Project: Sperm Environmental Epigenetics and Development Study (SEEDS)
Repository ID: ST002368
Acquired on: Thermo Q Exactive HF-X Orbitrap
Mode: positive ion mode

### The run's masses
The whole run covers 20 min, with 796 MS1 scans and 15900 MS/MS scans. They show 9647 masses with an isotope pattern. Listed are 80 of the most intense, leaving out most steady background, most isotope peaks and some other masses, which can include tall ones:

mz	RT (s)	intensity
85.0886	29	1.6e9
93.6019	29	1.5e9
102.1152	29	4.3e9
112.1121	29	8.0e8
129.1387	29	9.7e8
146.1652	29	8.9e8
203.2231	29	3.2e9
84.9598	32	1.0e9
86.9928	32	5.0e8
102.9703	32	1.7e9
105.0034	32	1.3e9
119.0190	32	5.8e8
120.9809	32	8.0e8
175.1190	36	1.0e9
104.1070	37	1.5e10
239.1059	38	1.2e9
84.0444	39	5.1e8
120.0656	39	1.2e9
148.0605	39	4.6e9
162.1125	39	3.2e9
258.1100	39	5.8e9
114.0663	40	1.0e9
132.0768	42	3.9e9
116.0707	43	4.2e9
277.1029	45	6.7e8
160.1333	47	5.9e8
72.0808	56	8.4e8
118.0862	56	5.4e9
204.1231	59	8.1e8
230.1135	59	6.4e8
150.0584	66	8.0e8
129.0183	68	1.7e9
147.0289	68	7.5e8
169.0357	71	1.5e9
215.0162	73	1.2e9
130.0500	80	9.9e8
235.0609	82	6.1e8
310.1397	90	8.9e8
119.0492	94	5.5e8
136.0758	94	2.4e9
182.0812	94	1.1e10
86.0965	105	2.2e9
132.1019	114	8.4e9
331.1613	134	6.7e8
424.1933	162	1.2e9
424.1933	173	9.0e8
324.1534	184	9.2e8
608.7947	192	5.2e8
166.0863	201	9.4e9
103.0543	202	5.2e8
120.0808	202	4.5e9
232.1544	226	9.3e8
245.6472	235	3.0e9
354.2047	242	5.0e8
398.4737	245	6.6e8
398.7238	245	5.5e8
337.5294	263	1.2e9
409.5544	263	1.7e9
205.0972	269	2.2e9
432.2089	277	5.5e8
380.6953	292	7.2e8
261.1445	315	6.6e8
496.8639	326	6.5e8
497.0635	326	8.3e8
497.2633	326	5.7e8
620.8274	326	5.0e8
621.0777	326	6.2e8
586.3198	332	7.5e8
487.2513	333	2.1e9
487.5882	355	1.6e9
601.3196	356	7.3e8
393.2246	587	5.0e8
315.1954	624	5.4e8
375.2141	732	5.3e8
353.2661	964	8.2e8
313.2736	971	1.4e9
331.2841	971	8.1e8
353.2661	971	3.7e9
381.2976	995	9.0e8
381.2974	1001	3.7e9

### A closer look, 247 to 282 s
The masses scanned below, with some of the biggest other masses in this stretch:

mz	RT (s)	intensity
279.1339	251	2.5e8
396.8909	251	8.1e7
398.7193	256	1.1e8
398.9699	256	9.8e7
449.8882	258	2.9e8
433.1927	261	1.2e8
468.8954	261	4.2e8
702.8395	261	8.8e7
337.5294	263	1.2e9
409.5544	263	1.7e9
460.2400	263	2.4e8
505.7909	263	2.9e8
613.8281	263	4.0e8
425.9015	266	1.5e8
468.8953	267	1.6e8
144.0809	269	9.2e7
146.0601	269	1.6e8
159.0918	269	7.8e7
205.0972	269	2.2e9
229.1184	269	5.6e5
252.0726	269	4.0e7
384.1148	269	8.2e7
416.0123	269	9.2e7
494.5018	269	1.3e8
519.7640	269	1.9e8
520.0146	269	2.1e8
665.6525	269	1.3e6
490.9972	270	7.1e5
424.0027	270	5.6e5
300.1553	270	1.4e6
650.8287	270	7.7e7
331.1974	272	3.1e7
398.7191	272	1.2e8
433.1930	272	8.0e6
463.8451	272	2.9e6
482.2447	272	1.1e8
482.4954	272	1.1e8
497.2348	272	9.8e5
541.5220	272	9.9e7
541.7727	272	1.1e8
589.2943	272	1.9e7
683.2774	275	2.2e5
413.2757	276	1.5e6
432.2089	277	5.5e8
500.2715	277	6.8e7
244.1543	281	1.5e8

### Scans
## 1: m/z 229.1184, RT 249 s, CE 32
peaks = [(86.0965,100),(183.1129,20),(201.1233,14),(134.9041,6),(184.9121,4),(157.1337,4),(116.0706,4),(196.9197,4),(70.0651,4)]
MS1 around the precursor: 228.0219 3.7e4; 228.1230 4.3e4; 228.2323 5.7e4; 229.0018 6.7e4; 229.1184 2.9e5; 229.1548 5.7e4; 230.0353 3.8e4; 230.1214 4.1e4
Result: The ion is C10H17N2O4+.
Fragment ions:
- 70.0651 C4H8N+
- 86.0965 C5H12N+
- 116.0706 C5H10NO2+
- 157.1337 C8H17N2O+ loss of C2O3
- 183.1129 C9H15N2O2+ loss of CH2O2
- 201.1233 C9H17N2O3+ loss of CO

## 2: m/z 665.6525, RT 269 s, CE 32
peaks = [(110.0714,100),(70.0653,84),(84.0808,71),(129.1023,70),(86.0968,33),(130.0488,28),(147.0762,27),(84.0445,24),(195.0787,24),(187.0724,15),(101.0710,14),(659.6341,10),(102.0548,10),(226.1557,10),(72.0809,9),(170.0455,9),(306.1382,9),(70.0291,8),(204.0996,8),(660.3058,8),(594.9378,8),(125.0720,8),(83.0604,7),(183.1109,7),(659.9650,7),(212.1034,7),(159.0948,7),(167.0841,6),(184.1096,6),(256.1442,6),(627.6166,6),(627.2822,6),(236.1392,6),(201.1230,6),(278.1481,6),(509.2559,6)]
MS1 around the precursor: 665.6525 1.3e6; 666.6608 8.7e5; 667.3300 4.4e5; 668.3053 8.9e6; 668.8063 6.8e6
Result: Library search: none. No confident formula. Fragments with one fitting formula: 147.0762 C5H11N2O3+, 129.1023 C6H13N2O+, 110.0714 C5H8N3+, 102.0548 C4H8NO2+, 101.0710 C4H9N2O+, 86.0968 C5H12N+, 84.0808 C5H10N+, 84.0445 C4H6NO+, 83.0604 C4H7N2+, 72.0809 C4H10N+, 70.0653 C4H8N+, 70.0291 C3H4NO+. Often a marker: 110.0714 (histidine immonium), 86.0968 (leucine or isoleucine immonium), 84.0808 (lysine or pipecolate immonium); isomers are possible.

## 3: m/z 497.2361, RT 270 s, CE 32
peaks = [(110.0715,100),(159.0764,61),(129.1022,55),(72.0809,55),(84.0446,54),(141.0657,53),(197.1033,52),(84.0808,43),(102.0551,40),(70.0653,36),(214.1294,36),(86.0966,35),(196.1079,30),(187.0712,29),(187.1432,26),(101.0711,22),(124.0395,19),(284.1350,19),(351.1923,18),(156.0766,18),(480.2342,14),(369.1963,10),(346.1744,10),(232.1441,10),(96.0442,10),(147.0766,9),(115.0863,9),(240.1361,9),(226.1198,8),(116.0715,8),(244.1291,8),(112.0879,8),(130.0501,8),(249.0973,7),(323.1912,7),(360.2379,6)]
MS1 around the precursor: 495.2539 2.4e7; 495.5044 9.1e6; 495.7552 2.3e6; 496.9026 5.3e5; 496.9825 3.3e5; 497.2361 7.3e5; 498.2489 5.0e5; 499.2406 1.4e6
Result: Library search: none. Candidate ion formulas, none certain: C21H33N6O8+ 0.11. Fragments with one fitting formula: 159.0764 C6H11N2O3+, 156.0766 C6H10N3O2+, 147.0766 C5H11N2O3+, 141.0657 C6H9N2O2+, 130.0501 C5H8NO3+, 129.1022 C6H13N2O+, 124.0395 C6H6NO2+, 115.0863 C5H11N2O+, 110.0715 C5H8N3+, 102.0551 C4H8NO2+, 101.0711 C4H9N2O+, 96.0442 C5H6NO+, 86.0966 C5H12N+, 84.0808 C5H10N+, 84.0446 C4H6NO+, 72.0809 C4H10N+, 70.0653 C4H8N+. Often a marker: 110.0715 (histidine immonium), 86.0966 (leucine or isoleucine immonium), 84.0808 (lysine or pipecolate immonium); isomers are possible. The spectrum may be mixed.

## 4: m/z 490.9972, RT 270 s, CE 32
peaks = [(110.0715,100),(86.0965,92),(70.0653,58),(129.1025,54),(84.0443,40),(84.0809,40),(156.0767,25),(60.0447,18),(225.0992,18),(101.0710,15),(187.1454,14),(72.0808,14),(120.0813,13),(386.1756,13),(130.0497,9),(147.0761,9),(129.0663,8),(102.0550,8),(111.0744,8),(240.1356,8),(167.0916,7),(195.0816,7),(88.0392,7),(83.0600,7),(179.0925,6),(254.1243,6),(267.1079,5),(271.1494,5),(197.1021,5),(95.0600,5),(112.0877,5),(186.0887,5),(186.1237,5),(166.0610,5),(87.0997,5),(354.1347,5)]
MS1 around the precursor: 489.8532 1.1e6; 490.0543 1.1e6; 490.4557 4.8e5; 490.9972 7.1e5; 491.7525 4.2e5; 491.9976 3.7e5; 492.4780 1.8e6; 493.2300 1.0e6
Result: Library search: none. No confident formula. Fragments with one fitting formula: 167.0916 C6H15O5+, 156.0767 C6H10N3O2+, 147.0761 C5H11N2O3+, 130.0497 C5H8NO3+, 129.1025 C6H13N2O+, 129.0663 C5H9N2O2+, 120.0813 C8H10N+, 110.0715 C5H8N3+, 102.0550 C4H8NO2+, 101.0710 C4H9N2O+, 95.0600 C5H7N2+, 88.0392 C3H6NO2+, 86.0965 C5H12N+, 84.0809 C5H10N+, 84.0443 C4H6NO+, 83.0600 C4H7N2+, 72.0808 C4H10N+, 70.0653 C4H8N+, 60.0447 C2H6NO+. Often a marker: 110.0715 (histidine immonium), 86.0965 (leucine or isoleucine immonium), 84.0809 (lysine or pipecolate immonium); isomers are possible.

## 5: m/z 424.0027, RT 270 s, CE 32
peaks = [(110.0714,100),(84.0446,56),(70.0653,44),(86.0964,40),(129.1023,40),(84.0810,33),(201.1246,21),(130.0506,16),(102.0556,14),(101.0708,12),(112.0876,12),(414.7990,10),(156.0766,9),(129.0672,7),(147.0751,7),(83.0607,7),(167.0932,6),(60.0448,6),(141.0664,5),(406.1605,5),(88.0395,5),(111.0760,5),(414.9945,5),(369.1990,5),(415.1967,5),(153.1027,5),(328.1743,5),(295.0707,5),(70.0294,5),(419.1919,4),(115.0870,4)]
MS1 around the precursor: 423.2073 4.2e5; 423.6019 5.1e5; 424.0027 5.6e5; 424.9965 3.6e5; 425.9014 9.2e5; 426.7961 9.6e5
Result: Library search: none. No confident formula. Fragments with one fitting formula: 167.0932 C7H11N4O+, 156.0766 C6H10N3O2+, 141.0664 C6H9N2O2+, 130.0506 C5H8NO3+, 129.1023 C6H13N2O+, 110.0714 C5H8N3+, 102.0556 C4H8NO2+, 101.0708 C4H9N2O+, 88.0395 C3H6NO2+, 86.0964 C5H12N+, 84.0810 C5H10N+, 84.0446 C4H6NO+, 83.0607 C4H7N2+, 70.0653 C4H8N+, 60.0448 C2H6NO+. Often a marker: 110.0714 (histidine immonium), 86.0964 (leucine or isoleucine immonium), 84.0810 (lysine or pipecolate immonium); isomers are possible.

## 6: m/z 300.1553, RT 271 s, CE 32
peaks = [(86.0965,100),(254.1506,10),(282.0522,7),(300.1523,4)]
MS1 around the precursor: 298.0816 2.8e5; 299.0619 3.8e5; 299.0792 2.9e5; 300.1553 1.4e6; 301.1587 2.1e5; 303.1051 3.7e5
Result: Best ion formula, uncertain: C13H22N3O5+. Another ion of the same compound would help confirm this.
Fragment ions:
- 86.0965 C5H12N+
- 254.1506 C12H20N3O3+ loss of CH2O2
- 300.1523 C13H22N3O5+ precursor

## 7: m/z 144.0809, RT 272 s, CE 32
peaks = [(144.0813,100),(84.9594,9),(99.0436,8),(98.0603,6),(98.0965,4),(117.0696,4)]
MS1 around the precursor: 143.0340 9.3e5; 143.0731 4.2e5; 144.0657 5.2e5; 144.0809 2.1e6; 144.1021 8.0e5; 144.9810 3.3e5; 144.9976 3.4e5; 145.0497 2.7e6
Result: The ion is C10H10N+. This scan alone may not settle the call.

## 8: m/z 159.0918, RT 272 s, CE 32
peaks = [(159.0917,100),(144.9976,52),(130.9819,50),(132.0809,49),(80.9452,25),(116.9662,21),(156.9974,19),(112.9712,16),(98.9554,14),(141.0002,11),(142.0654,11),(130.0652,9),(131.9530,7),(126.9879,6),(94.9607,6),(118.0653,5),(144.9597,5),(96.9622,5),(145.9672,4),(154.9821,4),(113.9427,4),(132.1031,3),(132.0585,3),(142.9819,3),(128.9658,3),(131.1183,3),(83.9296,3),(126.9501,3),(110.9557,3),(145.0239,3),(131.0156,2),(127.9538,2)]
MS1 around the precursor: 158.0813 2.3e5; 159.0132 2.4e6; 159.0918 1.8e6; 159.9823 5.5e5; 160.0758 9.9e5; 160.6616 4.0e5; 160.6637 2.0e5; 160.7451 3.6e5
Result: The ion is C10H11N2+. This scan alone may not settle the call. The spectrum may be mixed.

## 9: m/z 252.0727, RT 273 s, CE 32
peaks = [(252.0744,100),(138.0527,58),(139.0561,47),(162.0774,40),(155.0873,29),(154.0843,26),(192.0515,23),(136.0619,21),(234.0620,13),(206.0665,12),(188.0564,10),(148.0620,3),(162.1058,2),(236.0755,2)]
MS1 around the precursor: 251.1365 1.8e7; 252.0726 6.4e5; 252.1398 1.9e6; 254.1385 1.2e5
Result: Ion C9H10N5O4+, likely [M+H]+ of C9H9N5O4; structure open. The spectrum may be mixed.
Possible structures for C9H9N5O4 [M+H]+ (probability):
- 2-(9H-purin-6-ylamino)butanedioic acid, O=C(O)CC(Nc1ncnc2[nH]cnc12)C(=O)O: 0.44
- other: 0.56
Fragment ions:
- 136.0619 C5H6N5+
- 148.0620 C6H6N5+
- 154.0843 C6H10N4O+•
- 162.0774 C7H8N5+ loss of C2H2O4
- 188.0564 C8H6N5O+ loss of CH2O2 + H2O
- 192.0515 C7H6N5O2+ loss of C2H4O2
- 206.0665 C8H8N5O2+ loss of CH2O2
- 234.0620 C9H8N5O3+ loss of H2O
- 252.0744 C9H10N5O4+ precursor

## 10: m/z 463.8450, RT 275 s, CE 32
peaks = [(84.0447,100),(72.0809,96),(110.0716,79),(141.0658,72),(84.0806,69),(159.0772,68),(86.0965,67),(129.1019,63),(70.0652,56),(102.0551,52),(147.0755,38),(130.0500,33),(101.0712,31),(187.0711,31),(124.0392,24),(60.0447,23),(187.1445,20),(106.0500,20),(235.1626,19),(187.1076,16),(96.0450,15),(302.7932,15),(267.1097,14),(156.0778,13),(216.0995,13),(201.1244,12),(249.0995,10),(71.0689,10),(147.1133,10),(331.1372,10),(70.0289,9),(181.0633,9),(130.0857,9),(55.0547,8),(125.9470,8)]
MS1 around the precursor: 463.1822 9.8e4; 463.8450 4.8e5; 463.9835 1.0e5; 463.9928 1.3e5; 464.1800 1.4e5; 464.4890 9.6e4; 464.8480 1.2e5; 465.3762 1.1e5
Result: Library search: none. No confident formula. Fragments with one fitting formula: 147.1133 C6H15N2O2+, 141.0658 C6H9N2O2+, 130.0500 C5H8NO3+, 124.0392 C6H6NO2+, 110.0716 C5H8N3+, 106.0500 C3H8NO3+, 102.0551 C4H8NO2+, 101.0712 C4H9N2O+, 96.0450 C5H6NO+, 86.0965 C5H12N+, 84.0806 C5H10N+, 84.0447 C4H6NO+, 72.0809 C4H10N+, 70.0652 C4H8N+, 70.0289 C3H4NO+, 60.0447 C2H6NO+, 55.0547 C4H7+. Often a marker: 110.0716 (histidine immonium), 86.0965 (leucine or isoleucine immonium), 84.0806 (lysine or pipecolate immonium); isomers are possible. The spectrum may be mixed.

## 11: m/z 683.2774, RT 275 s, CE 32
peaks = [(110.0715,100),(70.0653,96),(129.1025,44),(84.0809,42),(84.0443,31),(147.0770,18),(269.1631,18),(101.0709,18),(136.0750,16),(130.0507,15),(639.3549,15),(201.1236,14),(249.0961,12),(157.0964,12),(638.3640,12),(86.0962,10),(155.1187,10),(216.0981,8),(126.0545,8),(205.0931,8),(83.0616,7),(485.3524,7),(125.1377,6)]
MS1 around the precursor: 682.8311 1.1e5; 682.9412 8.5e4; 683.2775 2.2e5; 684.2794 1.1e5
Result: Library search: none. No confident formula. Fragments with one fitting formula: 147.0770 C5H11N2O3+, 129.1025 C6H13N2O+, 110.0715 C5H8N3+, 101.0709 C4H9N2O+, 86.0962 C5H12N+, 84.0809 C5H10N+, 84.0443 C4H6NO+, 70.0653 C4H8N+. Often a marker: 110.0715 (histidine immonium), 84.0809 (lysine or pipecolate immonium), 84.0443 (glutamate or glutamine fragment); isomers are possible.

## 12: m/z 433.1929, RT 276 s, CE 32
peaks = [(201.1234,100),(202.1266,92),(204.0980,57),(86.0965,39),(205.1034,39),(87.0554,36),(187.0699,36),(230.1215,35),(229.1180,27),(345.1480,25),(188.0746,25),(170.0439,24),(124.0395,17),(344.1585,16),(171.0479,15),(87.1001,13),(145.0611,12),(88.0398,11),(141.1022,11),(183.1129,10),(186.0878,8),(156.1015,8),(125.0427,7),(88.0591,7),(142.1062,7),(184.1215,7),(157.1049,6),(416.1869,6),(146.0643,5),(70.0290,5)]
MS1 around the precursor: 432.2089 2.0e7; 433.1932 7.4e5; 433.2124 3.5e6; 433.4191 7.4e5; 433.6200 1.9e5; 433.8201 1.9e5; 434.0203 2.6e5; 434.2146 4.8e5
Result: Ion C17H29N4O9+, likely [M+H]+ of C17H28N4O9; structure open. Likely class: Polypeptides. This scan alone may not settle the call. The spectrum may be mixed.
Fragment ions:
- 70.0290 C3H4NO+
- 86.0965 C5H12N+
- 87.0554 C3H7N2O+
- 88.0398 C3H6NO2+
- 124.0395 C6H6NO2+
- 141.1022 C7H13N2O+
- 145.0611 C5H9N2O3+
- 156.1015 C8H14NO2+
- 170.0439 C5H6N4O3+•
- 183.1129 C9H15N2O2+
- 186.0878 C7H12N3O3+
- 201.1234 C9H17N2O3+
- 204.0980 C7H14N3O4+
- 229.1180 C10H17N2O4+
- 344.1585 C15H24N2O7+•

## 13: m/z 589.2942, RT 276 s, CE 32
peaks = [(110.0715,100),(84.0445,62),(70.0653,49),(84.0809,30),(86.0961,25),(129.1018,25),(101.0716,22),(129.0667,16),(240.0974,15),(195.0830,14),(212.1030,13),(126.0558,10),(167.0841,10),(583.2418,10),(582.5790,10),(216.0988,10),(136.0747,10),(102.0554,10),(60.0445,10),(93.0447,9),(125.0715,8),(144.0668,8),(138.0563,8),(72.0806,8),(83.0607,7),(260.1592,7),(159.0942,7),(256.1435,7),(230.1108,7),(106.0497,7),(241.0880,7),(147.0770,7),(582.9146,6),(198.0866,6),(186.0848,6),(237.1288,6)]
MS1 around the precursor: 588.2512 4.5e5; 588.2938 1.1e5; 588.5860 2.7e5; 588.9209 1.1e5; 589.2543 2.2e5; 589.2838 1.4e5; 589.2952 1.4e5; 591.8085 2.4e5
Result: Ion C23H41N8O10+, likely [M+H]+ of C23H40N8O10; structure open. This scan alone may not settle the call. The spectrum may be mixed.
Fragment ions:
- 60.0445 C2H6NO+
- 70.0653 C4H8N+
- 72.0806 C4H10N+
- 83.0607 C4H7N2+
- 84.0445 C4H6NO+
- 84.0809 C5H10N+
- 86.0961 C5H12N+
- 93.0447 C5H5N2+
- 101.0716 C4H9N2O+
- 102.0554 C4H8NO2+
- 106.0497 C3H8NO3+
- 110.0715 C5H8N3+
- 125.0715 C6H9N2O+
- 126.0558 C6H8NO2+
- 129.0667 C5H9N2O2+
- 129.1018 C6H13N2O+
- 147.0770 C5H11N2O3+
- 198.0866 C8H12N3O3+
- 212.1030 C9H14N3O3+
- 240.0974 C10H14N3O4+

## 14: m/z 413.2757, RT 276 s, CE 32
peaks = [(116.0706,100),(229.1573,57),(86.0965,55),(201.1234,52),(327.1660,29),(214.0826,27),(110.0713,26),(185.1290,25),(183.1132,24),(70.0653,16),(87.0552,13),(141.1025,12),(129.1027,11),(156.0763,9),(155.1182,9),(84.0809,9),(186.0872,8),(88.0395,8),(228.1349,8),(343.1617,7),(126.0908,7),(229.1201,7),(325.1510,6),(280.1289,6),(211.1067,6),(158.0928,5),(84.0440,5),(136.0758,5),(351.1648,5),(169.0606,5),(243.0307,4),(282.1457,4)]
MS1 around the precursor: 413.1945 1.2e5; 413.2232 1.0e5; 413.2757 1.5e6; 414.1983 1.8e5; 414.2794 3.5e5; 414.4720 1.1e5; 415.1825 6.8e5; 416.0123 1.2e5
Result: Best ion formula, uncertain: C20H37N4O5+.
Fragment ions:
- 70.0653 C4H8N+
- 84.0440 C4H6NO+
- 84.0809 C5H10N+
- 86.0965 C5H12N+
- 87.0552 C3H7N2O+
- 88.0395 C3H6NO2+
- 110.0713 C5H8N3+
- 116.0706 C5H10NO2+
- 126.0908 C7H12NO+
- 129.1027 C6H13N2O+
- 136.0758 C8H10NO+
- 141.1025 C7H13N2O+
- 155.1182 C8H15N2O+
- 156.0763 C6H10N3O2+
- 158.0928 C6H12N3O2+
- 169.0606 C7H9N2O3+
- 183.1132 C9H15N2O2+
- 185.1290 C9H17N2O2+
- 186.0872 C7H12N3O3+
- 201.1234 C9H17N2O3+
- 214.0826 C8H12N3O4+
- 228.1349 C10H18N3O3+
- 282.1457 C13H20N3O4+
- 327.1660 C14H23N4O5+ loss of C6H14

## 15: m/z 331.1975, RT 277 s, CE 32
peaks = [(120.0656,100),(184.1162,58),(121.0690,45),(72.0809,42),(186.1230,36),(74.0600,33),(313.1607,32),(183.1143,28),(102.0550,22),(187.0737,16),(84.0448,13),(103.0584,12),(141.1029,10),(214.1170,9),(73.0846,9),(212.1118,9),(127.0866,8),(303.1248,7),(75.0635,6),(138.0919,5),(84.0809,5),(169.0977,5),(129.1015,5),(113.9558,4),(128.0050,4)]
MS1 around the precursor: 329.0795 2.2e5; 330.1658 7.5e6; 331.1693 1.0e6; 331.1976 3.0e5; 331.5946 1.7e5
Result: Best ion formula, uncertain: C14H27N4O5+. The spectrum may be mixed.
Fragment ions:
- 72.0809 C4H10N+
- 74.0600 C3H8NO+
- 84.0448 C4H6NO+
- 84.0809 C5H10N+
- 102.0550 C4H8NO2+
- 120.0656 C4H10NO3+
- 127.0866 C6H11N2O+
- 129.1015 C6H13N2O+
- 138.0919 C8H12NO+
- 141.1029 C7H13N2O+
- 169.0977 C8H13N2O2+
- 186.1230 C8H16N3O2+

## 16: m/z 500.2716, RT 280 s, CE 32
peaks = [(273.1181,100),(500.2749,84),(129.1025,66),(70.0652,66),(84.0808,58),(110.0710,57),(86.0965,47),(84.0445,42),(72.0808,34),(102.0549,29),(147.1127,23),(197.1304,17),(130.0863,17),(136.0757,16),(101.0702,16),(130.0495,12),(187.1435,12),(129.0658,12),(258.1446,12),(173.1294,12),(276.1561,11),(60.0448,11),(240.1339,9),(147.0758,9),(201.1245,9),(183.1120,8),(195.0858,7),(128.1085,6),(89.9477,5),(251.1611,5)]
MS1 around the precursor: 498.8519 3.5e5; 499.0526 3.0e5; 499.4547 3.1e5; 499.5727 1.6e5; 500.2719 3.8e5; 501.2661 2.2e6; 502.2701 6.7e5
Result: Ion C22H38N5O8+, likely [M+H]+ of C22H37N5O8; structure open. This scan alone may not settle the call.
Fragment ions:
- 60.0448 C2H6NO+
- 70.0652 C4H8N+
- 72.0808 C4H10N+
- 84.0445 C4H6NO+
- 84.0808 C5H10N+
- 86.0965 C5H12N+
- 101.0702 C4H9N2O+
- 102.0549 C4H8NO2+
- 110.0710 C5H8N3+
- 129.0658 C5H9N2O2+
- 129.1025 C6H13N2O+
- 130.0495 C5H8NO3+
- 130.0863 C6H12NO2+
- 136.0757 C8H10NO+
- 147.0758 C5H11N2O3+
- 147.1127 C6H15N2O2+
- 173.1294 C8H17N2O2+
- 187.1435 C9H19N2O2+
- 195.0858 C7H15O6+
- 201.1245 C9H17N2O3+
- 240.1339 C11H18N3O3+
- 251.1611 C10H23N2O5+
- 258.1446 C11H20N3O4+
- 276.1561 C11H22N3O5+
- 500.2749 C22H38N5O8+ precursor

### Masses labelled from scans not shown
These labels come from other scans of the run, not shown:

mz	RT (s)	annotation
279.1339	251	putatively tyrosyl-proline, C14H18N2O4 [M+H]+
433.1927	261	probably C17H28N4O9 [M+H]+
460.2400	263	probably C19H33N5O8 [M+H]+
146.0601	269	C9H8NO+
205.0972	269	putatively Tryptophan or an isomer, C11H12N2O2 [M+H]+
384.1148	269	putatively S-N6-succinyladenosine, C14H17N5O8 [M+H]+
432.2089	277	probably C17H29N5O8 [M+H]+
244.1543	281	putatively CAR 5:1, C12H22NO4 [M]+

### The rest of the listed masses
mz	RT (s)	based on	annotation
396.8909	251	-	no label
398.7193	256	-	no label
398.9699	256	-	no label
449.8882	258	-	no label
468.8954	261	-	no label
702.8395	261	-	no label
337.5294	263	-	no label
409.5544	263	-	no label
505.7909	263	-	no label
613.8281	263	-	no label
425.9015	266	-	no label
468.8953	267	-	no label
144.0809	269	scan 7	probably C10H10N+
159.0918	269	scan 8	probably C10H11N2+ (the spectrum may be mixed)
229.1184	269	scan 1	C10H17N2O4+
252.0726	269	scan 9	probably C9H9N5O4 [M+H]+ (the spectrum may be mixed)
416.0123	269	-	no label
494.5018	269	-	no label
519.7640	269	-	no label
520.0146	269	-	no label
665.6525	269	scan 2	no label
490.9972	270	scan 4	no label
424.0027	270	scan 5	no label
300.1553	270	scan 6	tentatively C13H22N3O5+
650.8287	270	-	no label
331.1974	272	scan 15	tentatively C14H27N4O5+ (the spectrum may be mixed)
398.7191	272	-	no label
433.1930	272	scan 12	probably C17H28N4O9 [M+H]+ (the spectrum may be mixed)
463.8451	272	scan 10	no label
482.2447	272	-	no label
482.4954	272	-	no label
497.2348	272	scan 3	no label
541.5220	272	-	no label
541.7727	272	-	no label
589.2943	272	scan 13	probably C23H40N8O10 [M+H]+ (the spectrum may be mixed)
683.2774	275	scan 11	no label
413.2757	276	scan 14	tentatively C20H37N4O5+
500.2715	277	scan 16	probably C22H37N5O8 [M+H]+